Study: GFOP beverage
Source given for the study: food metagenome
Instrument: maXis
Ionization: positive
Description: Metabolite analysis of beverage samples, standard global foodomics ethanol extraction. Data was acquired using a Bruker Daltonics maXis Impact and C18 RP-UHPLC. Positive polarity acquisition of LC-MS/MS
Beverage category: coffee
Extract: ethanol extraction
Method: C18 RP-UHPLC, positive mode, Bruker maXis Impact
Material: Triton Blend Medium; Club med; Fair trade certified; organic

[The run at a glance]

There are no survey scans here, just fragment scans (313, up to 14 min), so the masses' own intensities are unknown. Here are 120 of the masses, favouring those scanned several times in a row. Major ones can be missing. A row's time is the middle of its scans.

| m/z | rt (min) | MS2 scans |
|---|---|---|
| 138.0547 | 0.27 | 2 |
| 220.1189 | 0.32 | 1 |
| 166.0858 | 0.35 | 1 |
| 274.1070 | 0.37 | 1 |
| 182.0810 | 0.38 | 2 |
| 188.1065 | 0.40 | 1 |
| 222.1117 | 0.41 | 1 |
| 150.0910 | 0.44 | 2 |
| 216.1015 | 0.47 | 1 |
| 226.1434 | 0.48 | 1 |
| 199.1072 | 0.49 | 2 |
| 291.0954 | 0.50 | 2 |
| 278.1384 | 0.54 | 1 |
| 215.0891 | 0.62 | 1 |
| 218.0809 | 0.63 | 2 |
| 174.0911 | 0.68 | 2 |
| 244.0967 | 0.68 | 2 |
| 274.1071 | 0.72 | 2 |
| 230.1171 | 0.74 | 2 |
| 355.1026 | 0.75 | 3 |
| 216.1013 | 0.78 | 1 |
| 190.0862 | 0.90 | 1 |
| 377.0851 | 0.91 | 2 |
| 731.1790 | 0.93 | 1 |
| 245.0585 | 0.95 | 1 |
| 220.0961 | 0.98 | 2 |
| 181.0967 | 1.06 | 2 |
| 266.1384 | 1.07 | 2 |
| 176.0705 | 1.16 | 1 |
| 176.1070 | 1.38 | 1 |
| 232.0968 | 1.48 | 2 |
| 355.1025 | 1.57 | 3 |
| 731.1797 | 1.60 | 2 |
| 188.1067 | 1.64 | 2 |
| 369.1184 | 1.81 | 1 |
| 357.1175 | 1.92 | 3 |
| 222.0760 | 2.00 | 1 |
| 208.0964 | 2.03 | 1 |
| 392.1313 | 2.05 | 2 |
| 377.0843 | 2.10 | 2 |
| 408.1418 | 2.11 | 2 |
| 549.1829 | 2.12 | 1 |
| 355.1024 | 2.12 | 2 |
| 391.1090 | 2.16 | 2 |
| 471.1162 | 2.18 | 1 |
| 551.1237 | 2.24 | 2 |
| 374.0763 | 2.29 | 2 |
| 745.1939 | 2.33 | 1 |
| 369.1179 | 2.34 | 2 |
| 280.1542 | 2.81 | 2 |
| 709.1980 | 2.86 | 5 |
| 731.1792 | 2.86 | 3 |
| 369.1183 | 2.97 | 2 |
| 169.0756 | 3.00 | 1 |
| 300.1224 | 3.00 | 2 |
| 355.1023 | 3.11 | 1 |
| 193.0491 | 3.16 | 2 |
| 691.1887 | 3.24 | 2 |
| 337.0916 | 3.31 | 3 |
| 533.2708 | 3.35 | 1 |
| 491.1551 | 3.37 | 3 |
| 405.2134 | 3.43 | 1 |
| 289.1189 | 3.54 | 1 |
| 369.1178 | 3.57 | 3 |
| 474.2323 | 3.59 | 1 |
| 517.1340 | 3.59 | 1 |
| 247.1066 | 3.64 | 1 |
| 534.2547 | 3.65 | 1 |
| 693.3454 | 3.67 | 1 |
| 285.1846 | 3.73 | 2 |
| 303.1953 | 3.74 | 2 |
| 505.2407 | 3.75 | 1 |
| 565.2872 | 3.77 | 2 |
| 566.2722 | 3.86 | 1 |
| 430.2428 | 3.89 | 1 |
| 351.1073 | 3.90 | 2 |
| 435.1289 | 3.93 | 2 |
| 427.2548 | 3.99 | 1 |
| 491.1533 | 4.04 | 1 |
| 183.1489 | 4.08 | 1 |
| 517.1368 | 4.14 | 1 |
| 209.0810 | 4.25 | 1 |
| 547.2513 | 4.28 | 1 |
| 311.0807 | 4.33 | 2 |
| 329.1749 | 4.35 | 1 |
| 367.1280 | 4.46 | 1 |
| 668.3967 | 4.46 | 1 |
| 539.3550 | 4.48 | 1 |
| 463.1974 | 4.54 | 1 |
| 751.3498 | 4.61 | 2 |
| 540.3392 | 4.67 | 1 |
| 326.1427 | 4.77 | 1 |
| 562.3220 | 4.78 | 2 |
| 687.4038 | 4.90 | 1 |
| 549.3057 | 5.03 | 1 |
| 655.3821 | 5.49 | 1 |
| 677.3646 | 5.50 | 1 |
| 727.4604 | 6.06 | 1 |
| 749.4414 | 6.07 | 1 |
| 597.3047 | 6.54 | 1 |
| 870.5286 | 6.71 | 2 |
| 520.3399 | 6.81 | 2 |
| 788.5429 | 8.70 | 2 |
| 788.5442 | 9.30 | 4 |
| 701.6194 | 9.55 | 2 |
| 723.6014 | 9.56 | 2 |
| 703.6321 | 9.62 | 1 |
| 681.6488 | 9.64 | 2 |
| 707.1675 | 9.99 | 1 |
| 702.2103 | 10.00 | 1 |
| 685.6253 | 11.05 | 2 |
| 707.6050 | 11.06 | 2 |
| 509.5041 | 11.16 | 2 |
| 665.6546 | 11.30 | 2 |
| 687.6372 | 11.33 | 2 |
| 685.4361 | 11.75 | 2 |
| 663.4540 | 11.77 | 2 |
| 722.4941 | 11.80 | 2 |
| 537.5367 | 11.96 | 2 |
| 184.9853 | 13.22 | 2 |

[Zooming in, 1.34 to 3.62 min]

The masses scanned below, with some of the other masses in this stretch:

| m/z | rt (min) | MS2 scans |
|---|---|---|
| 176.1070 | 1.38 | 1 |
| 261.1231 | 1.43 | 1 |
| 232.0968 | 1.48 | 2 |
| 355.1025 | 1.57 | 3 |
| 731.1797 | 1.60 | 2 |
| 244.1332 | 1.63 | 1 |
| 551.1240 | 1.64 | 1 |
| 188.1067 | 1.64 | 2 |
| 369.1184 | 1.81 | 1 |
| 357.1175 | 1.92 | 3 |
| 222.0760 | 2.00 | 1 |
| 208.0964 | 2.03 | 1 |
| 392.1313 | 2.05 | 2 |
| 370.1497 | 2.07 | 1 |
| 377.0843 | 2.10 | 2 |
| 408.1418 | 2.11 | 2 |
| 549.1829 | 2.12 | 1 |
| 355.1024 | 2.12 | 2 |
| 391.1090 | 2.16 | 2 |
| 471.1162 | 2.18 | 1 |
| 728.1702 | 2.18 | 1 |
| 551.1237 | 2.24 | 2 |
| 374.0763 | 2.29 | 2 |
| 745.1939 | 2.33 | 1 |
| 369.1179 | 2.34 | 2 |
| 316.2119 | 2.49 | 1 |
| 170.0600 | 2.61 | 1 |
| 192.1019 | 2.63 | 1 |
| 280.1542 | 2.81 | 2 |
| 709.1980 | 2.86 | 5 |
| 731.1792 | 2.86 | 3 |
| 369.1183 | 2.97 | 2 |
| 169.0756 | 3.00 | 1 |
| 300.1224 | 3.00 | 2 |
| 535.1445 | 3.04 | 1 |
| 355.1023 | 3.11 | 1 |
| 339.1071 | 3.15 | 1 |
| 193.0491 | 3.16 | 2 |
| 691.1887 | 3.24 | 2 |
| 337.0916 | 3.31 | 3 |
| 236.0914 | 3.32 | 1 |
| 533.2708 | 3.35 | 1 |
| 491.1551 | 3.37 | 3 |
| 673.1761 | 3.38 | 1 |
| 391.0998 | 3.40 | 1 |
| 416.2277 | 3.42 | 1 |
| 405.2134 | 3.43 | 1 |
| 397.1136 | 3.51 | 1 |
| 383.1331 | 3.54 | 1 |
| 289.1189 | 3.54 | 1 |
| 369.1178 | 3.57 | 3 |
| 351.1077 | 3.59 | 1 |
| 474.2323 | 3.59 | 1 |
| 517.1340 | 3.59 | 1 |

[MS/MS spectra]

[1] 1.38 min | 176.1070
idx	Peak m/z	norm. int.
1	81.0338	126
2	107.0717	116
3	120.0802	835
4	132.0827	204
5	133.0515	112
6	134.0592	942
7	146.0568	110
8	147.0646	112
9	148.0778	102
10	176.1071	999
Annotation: Assigned product ions: 134.0592 C8H8NO+, 120.0802 C8H10N+. Composition C11H14NO+; not identified further. Estimated probability 1.00.

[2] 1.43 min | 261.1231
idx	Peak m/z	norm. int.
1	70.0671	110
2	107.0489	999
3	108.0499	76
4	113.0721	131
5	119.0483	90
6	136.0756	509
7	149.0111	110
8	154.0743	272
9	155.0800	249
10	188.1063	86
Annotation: C14H16N2O3, [M+H]+: cyclo(tyrosyl-prolyl) or an isomer (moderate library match). O=C1C(Cc2ccc(O)cc2)N=C(O)C2CCCN12. (Organic acids and derivatives > Carboxylic acids and derivatives)

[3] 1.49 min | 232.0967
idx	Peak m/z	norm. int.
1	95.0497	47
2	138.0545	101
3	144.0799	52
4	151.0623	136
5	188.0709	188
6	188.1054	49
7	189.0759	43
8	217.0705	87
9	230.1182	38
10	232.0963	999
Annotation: C13H14NO3+; most likely C13H13NO3 as [M+H]+. No structure assigned. This scan alone may not settle the call. Estimated probability 0.79.

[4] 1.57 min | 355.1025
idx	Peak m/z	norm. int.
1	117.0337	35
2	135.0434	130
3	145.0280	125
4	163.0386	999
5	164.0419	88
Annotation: Assigned product ions: 163.0386 C9H7O3+, 145.0280 C9H5O2+, 135.0434 C8H7O2+, 117.0337 C8H5O+. Level 2: Chlorogenic Acid | C16H18O9 | [M+H]+ | O=C(C=Cc1ccc(O)c(O)c1)OC1CC(O)(C(=O)O)CC(O)C1O The spectrum does not separate it from Cryptochlorogenic acid (O=C(C=Cc1ccc(O)c(O)c1)OC1C(O)CC(O)(C(=O)O)CC1O). (Organic oxygen compounds / Organooxygen compounds)

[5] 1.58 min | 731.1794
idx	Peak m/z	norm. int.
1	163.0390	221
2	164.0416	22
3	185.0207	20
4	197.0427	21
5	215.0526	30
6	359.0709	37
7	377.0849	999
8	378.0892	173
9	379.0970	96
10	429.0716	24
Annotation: Comes out with scan 4, and together they fit one molecule, C16H18O9, as [M+H]+ there and [2M+Na]+ here. So this ion is probably C32H36NaO18+.

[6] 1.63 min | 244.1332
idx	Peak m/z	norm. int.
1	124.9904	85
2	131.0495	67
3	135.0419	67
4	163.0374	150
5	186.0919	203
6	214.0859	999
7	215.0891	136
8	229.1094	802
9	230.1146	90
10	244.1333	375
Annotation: Fragment formulas: 214.0859 C13H12NO2+, 186.0919 C12H12NO+. C15H18NO2+; most likely C15H17NO2 as [M+H]+. No structure assigned. Estimated probability 0.88.
Ranked candidates for C15H17NO2 [M+H]+:
- 5,8-dimethoxy-1,2,3,4-tetrahydroacridine, COc1ccc(OC)c2nc3c(cc12)CCCC3: 0.12
- other: 0.88

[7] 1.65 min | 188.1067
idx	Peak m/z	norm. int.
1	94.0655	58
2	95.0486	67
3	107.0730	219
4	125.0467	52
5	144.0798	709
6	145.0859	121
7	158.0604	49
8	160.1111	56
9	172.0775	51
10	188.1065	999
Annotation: Fragments: 160.1111 C11H14N+, 158.0604 C10H8NO+, 144.0798 C10H10N+, 95.0486 C6H7O+, 94.0655 C6H8N+. Composition C12H14NO+; not identified further. Estimated probability 0.95. Likely class: Pyridines and derivatives.

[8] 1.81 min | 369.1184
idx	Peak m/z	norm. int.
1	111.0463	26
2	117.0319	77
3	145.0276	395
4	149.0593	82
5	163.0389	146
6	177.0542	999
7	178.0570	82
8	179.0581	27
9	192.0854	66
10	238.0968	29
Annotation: Fragment formulas: 177.0542 C10H9O3+, 163.0389 C9H7O3+, 149.0593 C9H9O2+, 145.0276 C9H5O2+. [M+H]+ of C17H20O9: 3-O-Feruloylquinic acid, COc1cc(C=CC(=O)OC2CC(O)(C(=O)O)CC(O)C2O)ccc1O, or an isomer much like it. Estimated probability 0.96. Likely class: Organooxygen compounds.
Ranked candidates for C17H20O9 [M+H]+:
- 3-O-Feruloylquinic acid, COc1cc(C=CC(=O)OC2CC(O)(C(=O)O)CC(O)C2O)ccc1O: 0.34
- COc1ccc(C=CC(=O)OC2CC(O)(C(=O)O)CC(O)C2O)cc1O: 0.08
- 4-Feruloylquinic acid, COc1cc(C=CC(=O)OC2C(O)CC(O)(C(=O)O)CC2O)ccc1O: 0.04
- other: 0.54

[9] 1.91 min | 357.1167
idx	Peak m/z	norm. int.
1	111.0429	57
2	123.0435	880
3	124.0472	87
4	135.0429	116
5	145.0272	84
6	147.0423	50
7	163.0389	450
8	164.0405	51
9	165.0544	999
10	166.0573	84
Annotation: Assigned product ions: 165.0544 C9H9O3+, 123.0435 C7H7O2+. Tentatively O=C(CCc1ccc(O)c(O)c1)OC1CC(O)(C(=O)O)CC(O)C1O or a related isomer (C16H20O9, [M+H]+). Estimated probability 0.51. Likely class: Organooxygen compounds.
Ranked candidates for C16H20O9 [M+H]+:
- O=C(CCc1ccc(O)c(O)c1)OC1CC(O)(C(=O)O)CC(O)C1O: 0.36
- O=C(CCc1ccc(O)c(O)c1)OC1C(O)CC(O)(C(=O)O)CC1O (in silico): 0.03
- other: 0.61

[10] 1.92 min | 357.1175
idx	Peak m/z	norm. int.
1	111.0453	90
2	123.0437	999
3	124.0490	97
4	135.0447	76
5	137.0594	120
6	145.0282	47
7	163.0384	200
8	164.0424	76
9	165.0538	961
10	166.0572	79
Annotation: Fragments: 165.0538 C9H9O3+, 123.0437 C7H7O2+. Tentatively O=C(CCc1ccc(O)c(O)c1)OC1CC(O)(C(=O)O)CC(O)C1O or a related isomer (C16H20O9, [M+H]+). Estimated probability 0.51. Likely class: Organooxygen compounds.
Ranked candidates for C16H20O9 [M+H]+:
- O=C(CCc1ccc(O)c(O)c1)OC1CC(O)(C(=O)O)CC(O)C1O: 0.36
- O=C(CCc1ccc(O)c(O)c1)OC1C(O)CC(O)(C(=O)O)CC1O (in silico): 0.03
- other: 0.61

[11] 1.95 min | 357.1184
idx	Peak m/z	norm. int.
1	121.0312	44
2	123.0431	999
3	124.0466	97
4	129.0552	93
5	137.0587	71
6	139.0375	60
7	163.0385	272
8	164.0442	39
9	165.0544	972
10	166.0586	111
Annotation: Assigned ions: 165.0544 C9H9O3+, 163.0385 C9H7O3+, 123.0431 C7H7O2+. Tentatively O=C(CCc1ccc(O)c(O)c1)OC1CC(O)(C(=O)O)CC(O)C1O or a related isomer (C16H20O9, [M+H]+). Estimated probability 0.51. Likely class: Organooxygen compounds.
Ranked candidates for C16H20O9 [M+H]+:
- O=C(CCc1ccc(O)c(O)c1)OC1CC(O)(C(=O)O)CC(O)C1O: 0.36
- O=C(CCc1ccc(O)c(O)c1)OC1C(O)CC(O)(C(=O)O)CC1O (in silico): 0.03
- other: 0.61

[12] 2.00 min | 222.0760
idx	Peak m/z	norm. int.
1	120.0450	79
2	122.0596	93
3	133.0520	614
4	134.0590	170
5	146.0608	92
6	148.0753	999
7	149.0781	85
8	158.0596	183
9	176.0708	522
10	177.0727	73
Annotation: Assigned product ions: 176.0708 C10H10NO2+, 158.0596 C10H8NO+, 148.0753 C9H10NO+, 134.0590 C8H8NO+. C11H12NO4+; most likely C11H11NO4 as [M+H]+. No structure assigned. Estimated probability 0.98.
Ranked candidates for C11H11NO4 [M+H]+:
- 1-(4-hydroxyphenyl)-5-oxopyrrolidine-2-carboxylic acid, O=C(O)C1CCC(=O)N1c1ccc(O)cc1: 0.31
- O=C(O)C1CCc2ccc(O)cc2NC1=O: 0.07
- O=C1CCC(C(=O)O)c2cc(O)ccc2N1: 0.04
- O=C1CCC(C(=O)O)Nc2ccc(O)cc21 (in silico): 0.03
- other: 0.55

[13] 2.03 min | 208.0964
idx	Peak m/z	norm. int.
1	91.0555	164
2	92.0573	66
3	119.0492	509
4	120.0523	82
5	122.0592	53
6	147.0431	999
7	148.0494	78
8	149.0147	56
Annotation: Fragment formulas: 147.0431 C9H7O2+, 122.0592 C7H8NO+, 119.0492 C8H7O+. Composition C11H14NO3+; not identified further. Estimated probability 1.00. Likely class: Cinnamic acids and derivatives.

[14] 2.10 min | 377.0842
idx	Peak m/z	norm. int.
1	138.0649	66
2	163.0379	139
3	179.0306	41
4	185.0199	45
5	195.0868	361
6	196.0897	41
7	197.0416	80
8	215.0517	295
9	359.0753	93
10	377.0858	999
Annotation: Assigned product ions: 215.0517 C7H12NaO6+, 163.0379 C9H7O3+. Composition C16H18NaO9+; not identified further. Estimated probability 1.00. Likely class: Organooxygen compounds.

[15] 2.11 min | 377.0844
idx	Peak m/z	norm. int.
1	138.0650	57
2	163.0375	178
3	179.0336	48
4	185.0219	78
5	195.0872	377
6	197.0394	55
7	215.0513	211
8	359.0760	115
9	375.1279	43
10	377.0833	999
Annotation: Composition C16H18NaO9+; not identified further. This scan alone may not settle the call.

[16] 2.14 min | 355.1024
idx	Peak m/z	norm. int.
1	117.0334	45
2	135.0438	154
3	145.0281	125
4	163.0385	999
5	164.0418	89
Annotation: Diagnostic: 163.0385 caffeoyl acylium. Neutral formula C16H18O9 ([M+H]+); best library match Chlorogenic Acid, SMILES O=C(C=Cc1ccc(O)c(O)c1)OC1CC(O)(C(=O)O)CC(O)C1O. The isomer Cryptochlorogenic acid (O=C(C=Cc1ccc(O)c(O)c1)OC1C(O)CC(O)(C(=O)O)CC1O) fits about as well. Class: Organic oxygen compounds / Organooxygen compounds.

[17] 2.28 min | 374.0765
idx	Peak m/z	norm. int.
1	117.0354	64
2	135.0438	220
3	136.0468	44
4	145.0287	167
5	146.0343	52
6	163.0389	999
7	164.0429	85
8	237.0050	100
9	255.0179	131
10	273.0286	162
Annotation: Ranked ion formulas (unconfirmed): C15H15F3N3O3S+ 0.75. If right, neutral C15H14F3N3O3S, [M+H]+. Assuming C15H15F3N3O3S+: peaks explained: 255.0179 C11H6F3N2S+, 135.0438 C8H7O2+.

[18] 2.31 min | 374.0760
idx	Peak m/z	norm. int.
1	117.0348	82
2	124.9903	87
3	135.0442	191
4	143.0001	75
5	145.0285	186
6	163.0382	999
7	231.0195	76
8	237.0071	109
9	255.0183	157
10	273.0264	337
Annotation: Ranked ion formulas (unconfirmed): C15H15F3N3O3S+ 0.85. If right, neutral C15H14F3N3O3S, [M+H]+. Assuming C15H15F3N3O3S+: fragments: 255.0183 C11H6F3N2S+, 117.0348 C5H6FO2+.

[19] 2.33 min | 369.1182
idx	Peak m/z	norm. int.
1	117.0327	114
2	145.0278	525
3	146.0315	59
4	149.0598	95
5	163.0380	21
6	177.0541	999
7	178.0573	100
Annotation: Assigned product ions: 177.0541 C10H9O3+, 145.0278 C9H5O2+, 117.0327 C8H5O+. [M+H]+ of C17H20O9: 3-O-Feruloylquinic acid, COc1cc(C=CC(=O)OC2CC(O)(C(=O)O)CC(O)C2O)ccc1O, or an isomer much like it. Estimated probability 0.96. Likely class: Organooxygen compounds.
Ranked candidates for C17H20O9 [M+H]+:
- 3-O-Feruloylquinic acid, COc1cc(C=CC(=O)OC2CC(O)(C(=O)O)CC(O)C2O)ccc1O: 0.34
- COc1ccc(C=CC(=O)OC2CC(O)(C(=O)O)CC(O)C2O)cc1O: 0.08
- 4-Feruloylquinic acid, COc1cc(C=CC(=O)OC2C(O)CC(O)(C(=O)O)CC2O)ccc1O: 0.04
- other: 0.54

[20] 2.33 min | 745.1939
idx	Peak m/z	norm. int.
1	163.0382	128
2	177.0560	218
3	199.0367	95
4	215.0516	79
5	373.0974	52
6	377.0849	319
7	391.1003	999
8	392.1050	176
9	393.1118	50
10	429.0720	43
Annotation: Peaks explained: 393.1118 C26H17O4+, 215.0516 C7H12NaO6+, 199.0367 C10H8NaO3+, 163.0382 C9H7O3+. C33H38NaO18+; most likely C33H38O18 as [M+Na]+. No structure assigned. Estimated probability 0.90. Likely class: Organooxygen compounds.

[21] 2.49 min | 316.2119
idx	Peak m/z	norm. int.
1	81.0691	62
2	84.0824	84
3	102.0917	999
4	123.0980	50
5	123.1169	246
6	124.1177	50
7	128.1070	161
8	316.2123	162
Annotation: Fragments: 128.1070 C7H14NO+, 123.1169 C9H15+, 102.0917 C5H12NO+. C16H30NO5+; most likely C16H29NO5 as [M+H]+. No structure assigned. Estimated probability 0.90. Likely class: Fatty Acyls.
Ranked candidates for C16H29NO5 [M+H]+:
- COC(=O)CCC(=O)OCCN1C(C)(C)CC(O)CC1(C)C: 0.11
- CC1(C)CC(OC(=O)CCCC(=O)O)CC(C)(C)N1CCO (in silico): 0.03
- COC(=O)CCC(=O)OC1CC(C)(C)N(CCO)C(C)(C)C1 (in silico): 0.03
- other: 0.83

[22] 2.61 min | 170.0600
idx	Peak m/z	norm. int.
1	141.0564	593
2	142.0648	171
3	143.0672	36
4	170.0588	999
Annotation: Composition C11H8NO+; not identified further. Estimated probability 0.99.

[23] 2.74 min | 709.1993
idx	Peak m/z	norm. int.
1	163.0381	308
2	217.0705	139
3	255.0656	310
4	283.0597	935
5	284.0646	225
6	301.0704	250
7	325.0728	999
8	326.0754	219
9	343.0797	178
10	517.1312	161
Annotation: Assigned ions: 517.1312 C25H25O12+, 343.0797 C18H15O7+, 301.0704 C16H13O6+, 283.0597 C16H11O5+, 255.0656 C15H11O4+, 163.0381 C9H7O3+. C32H37O18+; most likely C32H36O18 as [M+H]+. No structure assigned. Estimated probability 0.83.

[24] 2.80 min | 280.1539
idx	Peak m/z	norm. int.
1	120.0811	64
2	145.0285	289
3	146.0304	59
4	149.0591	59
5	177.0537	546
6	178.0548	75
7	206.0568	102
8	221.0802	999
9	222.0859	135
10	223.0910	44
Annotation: Mass differences fit C3H9N to 221.0802. Assigned ions: 221.0802 C12H13O4+, 177.0537 C10H9O3+, 145.0285 C9H5O2+, 120.0811 C8H10N+. Likely Feruloylcholine, COc1cc(C=CC(=O)OCC[N+](C)(C)C)ccc1O (C15H22NO4, [M]+). Estimated probability 0.77. Likely class: Cinnamic acids and derivatives.
Ranked candidates for C15H22NO4 [M]+:
- Feruloylcholine, COc1cc(C=CC(=O)OCC[N+](C)(C)C)ccc1O: 0.77
- COc1ccc(C=CC(=O)OCC[N+](C)(C)C)cc1O: 0.05
- other: 0.18

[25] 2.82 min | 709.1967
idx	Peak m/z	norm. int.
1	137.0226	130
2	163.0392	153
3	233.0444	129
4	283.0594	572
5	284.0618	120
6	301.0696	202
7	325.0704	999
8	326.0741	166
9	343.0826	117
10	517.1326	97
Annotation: Peaks explained: 325.0704 C18H13O6+, 301.0696 C16H13O6+, 283.0594 C16H11O5+, 233.0444 C12H9O5+, 163.0392 C9H7O3+, 137.0226 C7H5O3+. C32H37O18+; most likely C32H36O18 as [M+H]+. No structure assigned. Estimated probability 0.84.

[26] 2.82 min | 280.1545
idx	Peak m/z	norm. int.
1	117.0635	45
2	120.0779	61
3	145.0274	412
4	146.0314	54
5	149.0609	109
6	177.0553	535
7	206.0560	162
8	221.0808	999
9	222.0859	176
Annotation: Mass differences fit C3H9N to 221.0808. Fragments: 221.0808 C12H13O4+, 177.0553 C10H9O3+, 145.0274 C9H5O2+. Likely Feruloylcholine, COc1cc(C=CC(=O)OCC[N+](C)(C)C)ccc1O (C15H22NO4, [M]+). Estimated probability 0.77. Likely class: Cinnamic acids and derivatives.
Ranked candidates for C15H22NO4 [M]+:
- Feruloylcholine, COc1cc(C=CC(=O)OCC[N+](C)(C)C)ccc1O: 0.77
- COc1ccc(C=CC(=O)OCC[N+](C)(C)C)cc1O: 0.05
- other: 0.18

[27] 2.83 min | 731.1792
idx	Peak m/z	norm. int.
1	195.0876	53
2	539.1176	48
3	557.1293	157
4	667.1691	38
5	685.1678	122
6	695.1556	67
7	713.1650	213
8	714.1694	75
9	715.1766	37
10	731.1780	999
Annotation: Appears at about the same time as scan 23, and together they fit one molecule, C32H36O18, as [M+H]+ there and [M+Na]+ here. The ion is then C32H36NaO18+.
Ranked candidates for C32H36O18 [M+Na]+:
- O=C(OC1CC(O)(C(=O)O)CC(O)C1O)C1C(C(=O)OC2CC(O)(C(=O)O)CC(O)C2O)C(c2ccc(O)c(O)c2)C1c1ccc(O)c(O)c1: 0.48
- other: 0.52

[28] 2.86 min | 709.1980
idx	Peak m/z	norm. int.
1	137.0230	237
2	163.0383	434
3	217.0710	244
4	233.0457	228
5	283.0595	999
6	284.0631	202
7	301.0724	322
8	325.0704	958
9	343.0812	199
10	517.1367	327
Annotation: Assigned product ions: 325.0704 C18H13O6+, 283.0595 C16H11O5+. C32H37O18+; most likely C32H36O18 as [M+H]+. No structure assigned. Estimated probability 0.84.

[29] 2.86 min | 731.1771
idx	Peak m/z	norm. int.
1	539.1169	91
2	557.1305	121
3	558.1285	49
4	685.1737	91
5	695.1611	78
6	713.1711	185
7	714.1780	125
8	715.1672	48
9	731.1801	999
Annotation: Comes out with scan 23, and together they fit one molecule, C32H36O18, as [M+H]+ there and [M+Na]+ here. That would make the ion C32H36NaO18+.
Ranked candidates for C32H36O18 [M+Na]+:
- O=C(OC1CC(O)(C(=O)O)CC(O)C1O)C1C(C(=O)OC2CC(O)(C(=O)O)CC(O)C2O)C(c2ccc(O)c(O)c2)C1c1ccc(O)c(O)c1: 0.48
- other: 0.52

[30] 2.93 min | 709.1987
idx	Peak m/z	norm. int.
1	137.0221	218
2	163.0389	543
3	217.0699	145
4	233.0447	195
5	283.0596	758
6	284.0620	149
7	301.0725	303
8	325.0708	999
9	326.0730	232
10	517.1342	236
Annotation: Assigned product ions: 517.1342 C25H25O12+, 325.0708 C18H13O6+, 283.0596 C16H11O5+, 163.0389 C9H7O3+. C32H37O18+; most likely C32H36O18 as [M+H]+. No structure assigned. Estimated probability 0.84.

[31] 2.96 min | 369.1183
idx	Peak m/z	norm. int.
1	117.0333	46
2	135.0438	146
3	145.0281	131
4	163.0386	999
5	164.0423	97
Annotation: Assigned ions: 163.0386 C9H7O3+, 135.0438 C8H7O2+. C17H21O9+; most likely C17H20O9 as [M+H]+. No structure assigned. Estimated probability 0.99. Likely class: Cinnamic acids and derivatives.

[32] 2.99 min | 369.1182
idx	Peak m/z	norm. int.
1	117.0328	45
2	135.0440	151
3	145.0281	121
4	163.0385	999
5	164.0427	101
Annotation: Fragments: 163.0385 C9H7O3+, 145.0281 C9H5O2+, 135.0440 C8H7O2+, 117.0328 C8H5O+. C17H21O9+; most likely C17H20O9 as [M+H]+. No structure assigned. Estimated probability 0.99. Likely class: Cinnamic acids and derivatives.

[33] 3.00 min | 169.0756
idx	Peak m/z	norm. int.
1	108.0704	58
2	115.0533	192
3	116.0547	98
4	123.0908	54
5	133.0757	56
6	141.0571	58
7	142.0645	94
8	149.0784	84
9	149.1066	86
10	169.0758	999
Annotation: Mass differences fit HCN to 142.0645. Assigned product ions: 142.0645 C10H8N+, 115.0533 C9H7+. C11H9N2+; most likely C11H8N2 as [M+H]+. No structure assigned.

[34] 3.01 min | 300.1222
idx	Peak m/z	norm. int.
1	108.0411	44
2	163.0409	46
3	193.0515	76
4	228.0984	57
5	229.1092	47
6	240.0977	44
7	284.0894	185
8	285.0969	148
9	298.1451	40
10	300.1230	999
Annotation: Composition C17H18NO4+; not identified further. This scan alone may not settle the call.

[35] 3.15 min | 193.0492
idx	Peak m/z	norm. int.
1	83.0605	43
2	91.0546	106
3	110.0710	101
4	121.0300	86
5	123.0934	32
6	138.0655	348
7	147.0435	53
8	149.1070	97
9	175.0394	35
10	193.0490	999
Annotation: Mass differences fit CH2O2 to 147.0435. C10H9O4+; most likely C10H8O4 as [M+H]+. No structure assigned.

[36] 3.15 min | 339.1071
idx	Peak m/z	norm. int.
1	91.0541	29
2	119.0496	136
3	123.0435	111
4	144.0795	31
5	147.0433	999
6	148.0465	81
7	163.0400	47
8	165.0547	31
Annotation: Assigned ions: 147.0433 C9H7O2+, 123.0435 C7H7O2+, 119.0496 C8H7O+. Tentatively 4-P-Coumaroylquinic acid, O=C(C=Cc1ccc(O)cc1)OC1C(O)CC(O)(C(=O)O)CC1O or a related isomer (C16H18O8, [M+H]+). Estimated probability 0.57.

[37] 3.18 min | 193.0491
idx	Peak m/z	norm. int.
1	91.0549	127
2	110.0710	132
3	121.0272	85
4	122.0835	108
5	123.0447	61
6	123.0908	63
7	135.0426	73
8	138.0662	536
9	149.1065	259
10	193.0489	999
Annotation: Fragments: 121.0272 C7H5O2+, 91.0549 C7H7+. C10H9O4+; most likely C10H8O4 as [M+H]+. No structure assigned.

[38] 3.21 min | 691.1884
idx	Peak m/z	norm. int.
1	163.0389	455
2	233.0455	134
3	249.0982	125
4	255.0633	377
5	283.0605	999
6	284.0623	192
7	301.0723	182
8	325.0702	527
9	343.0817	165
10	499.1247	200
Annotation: Assigned product ions: 325.0702 C18H13O6+, 283.0605 C16H11O5+, 163.0389 C9H7O3+. Tentative composition C32H35O17+. Estimated probability 0.80.

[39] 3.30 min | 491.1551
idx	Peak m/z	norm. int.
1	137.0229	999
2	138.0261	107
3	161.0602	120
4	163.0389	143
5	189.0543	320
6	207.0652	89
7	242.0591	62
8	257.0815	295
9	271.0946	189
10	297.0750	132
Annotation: Fragments: 271.0946 C16H15O4+, 257.0815 C15H13O4+, 189.0543 C11H9O3+, 137.0229 C7H5O3+. Tentative composition C24H27O11+. Estimated probability 0.75.

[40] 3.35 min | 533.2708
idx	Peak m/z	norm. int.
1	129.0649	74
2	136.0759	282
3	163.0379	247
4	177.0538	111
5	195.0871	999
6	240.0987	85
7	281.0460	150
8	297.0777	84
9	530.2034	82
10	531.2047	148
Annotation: Fragments with one fitting formula: 136.0759 C8H10NO+, 129.0649 C5H9N2O2+.

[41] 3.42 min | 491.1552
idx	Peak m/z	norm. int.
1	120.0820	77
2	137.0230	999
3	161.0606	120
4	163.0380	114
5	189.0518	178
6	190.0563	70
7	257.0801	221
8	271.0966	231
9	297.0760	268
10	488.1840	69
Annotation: Assigned product ions: 297.0760 C17H13O5+, 137.0230 C7H5O3+. Tentative composition C24H27O11+. Estimated probability 0.75.

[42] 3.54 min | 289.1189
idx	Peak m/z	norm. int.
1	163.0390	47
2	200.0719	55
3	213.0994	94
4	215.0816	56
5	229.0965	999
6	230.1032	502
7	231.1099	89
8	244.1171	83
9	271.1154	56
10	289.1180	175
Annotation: Mass differences fit C2H4O2 to 229.0965. Peaks explained: 229.0965 C13H13N2O2+, 215.0816 C12H11N2O2+. C15H17N2O4+; most likely C15H16N2O4 as [M+H]+. No structure assigned. Estimated probability 0.78.

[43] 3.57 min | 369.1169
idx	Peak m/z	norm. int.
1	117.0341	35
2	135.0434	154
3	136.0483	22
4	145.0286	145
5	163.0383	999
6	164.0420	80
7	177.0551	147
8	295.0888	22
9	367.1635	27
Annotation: Fragments: 177.0551 C10H9O3+, 163.0383 C9H7O3+, 135.0434 C8H7O2+. C17H21O9+; most likely C17H20O9 as [M+H]+. No structure assigned. Estimated probability 0.97. Likely class: Cinnamic acids and derivatives.

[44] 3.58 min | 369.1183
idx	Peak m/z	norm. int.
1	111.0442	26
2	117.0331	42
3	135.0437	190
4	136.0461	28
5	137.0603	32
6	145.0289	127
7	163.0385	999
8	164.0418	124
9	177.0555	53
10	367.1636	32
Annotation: Assigned ions: 163.0385 C9H7O3+, 145.0289 C9H5O2+, 135.0437 C8H7O2+, 117.0331 C8H5O+. C17H21O9+; most likely C17H20O9 as [M+H]+. No structure assigned. Estimated probability 0.97. Likely class: Cinnamic acids and derivatives.

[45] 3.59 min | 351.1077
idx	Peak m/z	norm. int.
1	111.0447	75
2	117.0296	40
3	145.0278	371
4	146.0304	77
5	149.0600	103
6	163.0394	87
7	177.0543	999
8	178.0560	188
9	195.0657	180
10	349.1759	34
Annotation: Peaks explained: 195.0657 C10H11O4+, 177.0543 C10H9O3+, 163.0394 C9H7O3+, 149.0600 C9H9O2+, 145.0278 C9H5O2+, 111.0447 C6H7O2+. Composition C17H19O8+; not identified further. Estimated probability 1.00. Likely class: Cinnamic acids and derivatives.

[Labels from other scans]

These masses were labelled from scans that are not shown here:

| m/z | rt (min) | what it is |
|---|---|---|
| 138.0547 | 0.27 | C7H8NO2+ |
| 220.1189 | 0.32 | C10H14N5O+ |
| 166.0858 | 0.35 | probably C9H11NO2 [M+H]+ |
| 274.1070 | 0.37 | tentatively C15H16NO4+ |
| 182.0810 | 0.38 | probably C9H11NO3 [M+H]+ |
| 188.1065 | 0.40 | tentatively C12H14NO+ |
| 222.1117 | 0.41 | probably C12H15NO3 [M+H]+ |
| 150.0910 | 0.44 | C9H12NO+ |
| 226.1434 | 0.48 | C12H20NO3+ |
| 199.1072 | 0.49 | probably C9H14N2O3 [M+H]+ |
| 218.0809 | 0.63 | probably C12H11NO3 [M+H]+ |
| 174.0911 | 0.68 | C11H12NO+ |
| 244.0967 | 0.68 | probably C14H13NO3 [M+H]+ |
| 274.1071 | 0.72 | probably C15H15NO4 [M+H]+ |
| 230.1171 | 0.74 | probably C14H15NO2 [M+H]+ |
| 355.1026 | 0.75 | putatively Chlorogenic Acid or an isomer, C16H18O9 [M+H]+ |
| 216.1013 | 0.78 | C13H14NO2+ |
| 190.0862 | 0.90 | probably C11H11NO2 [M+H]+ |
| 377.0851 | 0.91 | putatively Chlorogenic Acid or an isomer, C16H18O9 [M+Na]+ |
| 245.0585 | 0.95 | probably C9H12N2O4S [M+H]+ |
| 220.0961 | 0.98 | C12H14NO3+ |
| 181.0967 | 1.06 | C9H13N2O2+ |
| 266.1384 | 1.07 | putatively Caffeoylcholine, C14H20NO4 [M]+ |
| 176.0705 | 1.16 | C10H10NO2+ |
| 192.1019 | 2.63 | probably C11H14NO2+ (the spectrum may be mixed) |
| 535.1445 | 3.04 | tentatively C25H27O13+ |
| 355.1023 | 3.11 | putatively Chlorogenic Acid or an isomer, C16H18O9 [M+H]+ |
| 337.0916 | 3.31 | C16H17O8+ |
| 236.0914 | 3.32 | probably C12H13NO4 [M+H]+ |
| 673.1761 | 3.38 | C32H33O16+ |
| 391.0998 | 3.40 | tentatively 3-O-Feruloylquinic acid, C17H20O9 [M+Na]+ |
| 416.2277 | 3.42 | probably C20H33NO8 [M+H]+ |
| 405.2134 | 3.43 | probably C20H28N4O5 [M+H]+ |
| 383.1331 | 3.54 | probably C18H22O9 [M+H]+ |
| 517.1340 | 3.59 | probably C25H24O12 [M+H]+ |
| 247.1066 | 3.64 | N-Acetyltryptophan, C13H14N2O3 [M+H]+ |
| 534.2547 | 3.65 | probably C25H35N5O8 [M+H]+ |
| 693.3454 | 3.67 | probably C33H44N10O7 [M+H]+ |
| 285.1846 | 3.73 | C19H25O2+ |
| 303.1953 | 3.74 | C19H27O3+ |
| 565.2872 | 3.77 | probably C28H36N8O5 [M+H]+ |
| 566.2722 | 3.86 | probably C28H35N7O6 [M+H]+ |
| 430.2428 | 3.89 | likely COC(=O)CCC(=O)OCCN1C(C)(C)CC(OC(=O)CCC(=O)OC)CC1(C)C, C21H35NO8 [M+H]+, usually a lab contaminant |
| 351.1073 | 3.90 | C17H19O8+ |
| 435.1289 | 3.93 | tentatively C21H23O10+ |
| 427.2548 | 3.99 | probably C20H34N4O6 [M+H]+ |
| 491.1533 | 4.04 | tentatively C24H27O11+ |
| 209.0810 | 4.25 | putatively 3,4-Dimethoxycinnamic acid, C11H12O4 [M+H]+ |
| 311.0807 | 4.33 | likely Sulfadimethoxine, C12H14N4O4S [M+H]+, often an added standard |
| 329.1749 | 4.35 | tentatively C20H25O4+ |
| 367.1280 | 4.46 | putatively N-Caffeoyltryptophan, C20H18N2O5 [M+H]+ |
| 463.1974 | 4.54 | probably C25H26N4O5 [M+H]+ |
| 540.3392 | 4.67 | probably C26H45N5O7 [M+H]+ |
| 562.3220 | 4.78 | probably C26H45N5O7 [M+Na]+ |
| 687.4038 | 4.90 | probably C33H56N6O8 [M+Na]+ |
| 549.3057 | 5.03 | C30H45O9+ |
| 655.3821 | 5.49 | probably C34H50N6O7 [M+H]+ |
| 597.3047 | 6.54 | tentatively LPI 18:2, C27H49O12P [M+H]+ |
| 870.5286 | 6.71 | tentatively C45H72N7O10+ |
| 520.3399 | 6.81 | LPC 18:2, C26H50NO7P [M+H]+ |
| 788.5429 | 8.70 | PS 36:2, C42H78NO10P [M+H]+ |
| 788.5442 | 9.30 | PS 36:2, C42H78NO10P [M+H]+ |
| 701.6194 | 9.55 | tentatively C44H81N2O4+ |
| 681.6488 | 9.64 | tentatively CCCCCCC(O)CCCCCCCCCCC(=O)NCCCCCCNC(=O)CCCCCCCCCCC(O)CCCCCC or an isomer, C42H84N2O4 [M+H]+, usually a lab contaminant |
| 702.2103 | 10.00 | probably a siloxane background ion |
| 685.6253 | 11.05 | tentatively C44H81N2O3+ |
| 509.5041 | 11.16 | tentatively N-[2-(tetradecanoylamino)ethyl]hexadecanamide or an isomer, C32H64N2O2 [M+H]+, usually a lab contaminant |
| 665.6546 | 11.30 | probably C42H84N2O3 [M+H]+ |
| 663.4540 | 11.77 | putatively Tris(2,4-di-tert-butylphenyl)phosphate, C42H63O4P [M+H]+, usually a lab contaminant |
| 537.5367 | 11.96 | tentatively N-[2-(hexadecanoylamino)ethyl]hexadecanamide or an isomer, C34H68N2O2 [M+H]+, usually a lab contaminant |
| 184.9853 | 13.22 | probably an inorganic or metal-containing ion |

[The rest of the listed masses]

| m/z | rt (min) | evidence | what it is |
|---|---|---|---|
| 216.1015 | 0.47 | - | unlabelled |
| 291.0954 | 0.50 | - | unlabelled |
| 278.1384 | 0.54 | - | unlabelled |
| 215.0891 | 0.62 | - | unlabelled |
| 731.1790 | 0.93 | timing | probably [2M+Na]+ of the molecule that gives 377.0851 (putatively Chlorogenic Acid or an isomer) |
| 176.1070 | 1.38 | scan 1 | C11H14NO+ |
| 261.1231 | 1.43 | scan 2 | tentatively cyclo(tyrosyl-prolyl) or an isomer, C14H16N2O3 [M+H]+ |
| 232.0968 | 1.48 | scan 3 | probably C13H13NO3 [M+H]+ |
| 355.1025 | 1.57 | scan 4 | putatively Chlorogenic Acid or an isomer, C16H18O9 [M+H]+ |
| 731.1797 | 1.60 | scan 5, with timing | probably [2M+Na]+ of the molecule that gives 355.1025 (putatively Chlorogenic Acid or an isomer) |
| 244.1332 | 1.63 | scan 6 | probably C15H17NO2 [M+H]+ |
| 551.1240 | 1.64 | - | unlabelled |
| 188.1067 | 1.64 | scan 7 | C12H14NO+ |
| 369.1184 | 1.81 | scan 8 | 3-O-Feruloylquinic acid or an isomer, C17H20O9 [M+H]+ |
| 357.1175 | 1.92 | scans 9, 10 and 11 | tentatively O=C(CCc1ccc(O)c(O)c1)OC1CC(O)(C(=O)O)CC(O)C1O or an isomer, C16H20O9 [M+H]+ |
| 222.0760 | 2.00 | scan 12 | probably C11H11NO4 [M+H]+ |
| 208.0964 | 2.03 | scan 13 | C11H14NO3+ |
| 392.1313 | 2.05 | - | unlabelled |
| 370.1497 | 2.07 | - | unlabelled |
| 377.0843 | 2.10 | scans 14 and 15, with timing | probably [M+Na]+ of the molecule that gives 355.1024 (putatively Chlorogenic Acid or an isomer) |
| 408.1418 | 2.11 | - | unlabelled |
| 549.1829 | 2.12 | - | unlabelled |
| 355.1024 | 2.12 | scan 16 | putatively Chlorogenic Acid or an isomer, C16H18O9 [M+H]+ |
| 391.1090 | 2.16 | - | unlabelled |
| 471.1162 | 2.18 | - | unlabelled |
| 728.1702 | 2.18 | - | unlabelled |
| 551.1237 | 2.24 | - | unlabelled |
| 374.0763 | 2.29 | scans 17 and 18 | unlabelled |
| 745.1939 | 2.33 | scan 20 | probably C33H38O18 [M+Na]+ |
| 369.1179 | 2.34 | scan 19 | 3-O-Feruloylquinic acid or an isomer, C17H20O9 [M+H]+ |
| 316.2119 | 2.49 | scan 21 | probably C16H29NO5 [M+H]+ |
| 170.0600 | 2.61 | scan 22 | C11H8NO+ |
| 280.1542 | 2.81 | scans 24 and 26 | likely Feruloylcholine, C15H22NO4 [M]+ |
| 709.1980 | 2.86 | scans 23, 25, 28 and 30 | probably C32H36O18 [M+H]+ |
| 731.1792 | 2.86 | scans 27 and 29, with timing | probably [M+Na]+ of the molecule that gives 709.1980 (C32H36O18) |
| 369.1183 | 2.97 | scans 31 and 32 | probably C17H20O9 [M+H]+ |
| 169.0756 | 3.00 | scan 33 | probably C11H8N2 [M+H]+ |
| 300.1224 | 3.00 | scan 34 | probably C17H18NO4+ |
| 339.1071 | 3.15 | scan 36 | tentatively 4-P-Coumaroylquinic acid or an isomer, C16H18O8 [M+H]+ |
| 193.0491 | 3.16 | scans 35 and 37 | probably C10H8O4 [M+H]+ |
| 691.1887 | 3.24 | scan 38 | tentatively C32H35O17+ |
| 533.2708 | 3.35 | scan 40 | unlabelled |
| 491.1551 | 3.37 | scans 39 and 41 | tentatively C24H27O11+ |
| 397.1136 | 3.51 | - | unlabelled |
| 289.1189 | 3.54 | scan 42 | probably C15H16N2O4 [M+H]+ |
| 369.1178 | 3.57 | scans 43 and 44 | probably C17H20O9 [M+H]+ |
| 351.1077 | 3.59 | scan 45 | C17H19O8+ |
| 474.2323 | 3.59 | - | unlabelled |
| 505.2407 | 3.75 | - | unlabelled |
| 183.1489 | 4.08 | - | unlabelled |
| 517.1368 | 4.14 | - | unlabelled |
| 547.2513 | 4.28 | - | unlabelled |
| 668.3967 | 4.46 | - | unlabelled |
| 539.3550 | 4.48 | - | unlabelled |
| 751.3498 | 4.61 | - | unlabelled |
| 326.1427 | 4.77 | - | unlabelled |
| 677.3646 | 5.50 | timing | probably [M+Na]+ of the molecule that gives 655.3821 (C34H50N6O7) |
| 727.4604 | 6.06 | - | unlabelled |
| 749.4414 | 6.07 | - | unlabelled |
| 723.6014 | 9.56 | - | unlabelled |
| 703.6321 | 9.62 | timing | probably [M+Na]+ of the molecule that gives 681.6488 (C42H84N2O4), usually a lab contaminant |
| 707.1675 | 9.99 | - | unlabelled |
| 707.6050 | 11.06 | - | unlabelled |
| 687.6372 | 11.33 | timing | probably [M+Na]+ of the molecule that gives 665.6546 (C42H84N2O3) |
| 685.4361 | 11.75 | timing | probably [M+Na]+ of the molecule that gives 663.4540 (putatively Tris(2,4-di-tert-butylphenyl)phosphate), usually a lab contaminant |
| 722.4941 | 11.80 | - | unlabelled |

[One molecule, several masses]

- At 0.91 min, 2 masses probably come from one molecule, putatively Chlorogenic Acid or an isomer (C16H18O9): 377.0851 [M+Na]+ and 731.1790 [2M+Na]+.
- At 1.57 min, 2 masses probably come from one molecule, putatively Chlorogenic Acid or an isomer (C16H18O9): 355.1025 [M+H]+ and 731.1797 [2M+Na]+.
- At 2.12 min, 2 masses probably come from one molecule, putatively Chlorogenic Acid or an isomer (C16H18O9): 355.1024 [M+H]+ and 377.0843 [M+Na]+.
- At 2.86 min, 2 masses probably come from one molecule, C32H36O18: 709.1980 [M+H]+ and 731.1792 [M+Na]+.
- At 5.49 min, 2 masses probably come from one molecule, C34H50N6O7: 655.3821 [M+H]+ and 677.3646 [M+Na]+.
- At 9.64 min, 2 masses probably come from one molecule, tentatively CCCCCCC(O)CCCCCCCCCCC(=O)NCCCCCCNC(=O)CCCCCCCCCCC(O)CCCCCC or an isomer (C42H84N2O4), usually a lab contaminant: 681.6488 [M+H]+ and 703.6321 [M+Na]+.
- At 11.30 min, 2 masses probably come from one molecule, C42H84N2O3: 665.6546 [M+H]+ and 687.6372 [M+Na]+.
- At 11.77 min, 2 masses probably come from one molecule, putatively Tris(2,4-di-tert-butylphenyl)phosphate (C42H63O4P), usually a lab contaminant: 663.4540 [M+H]+ and 685.4361 [M+Na]+.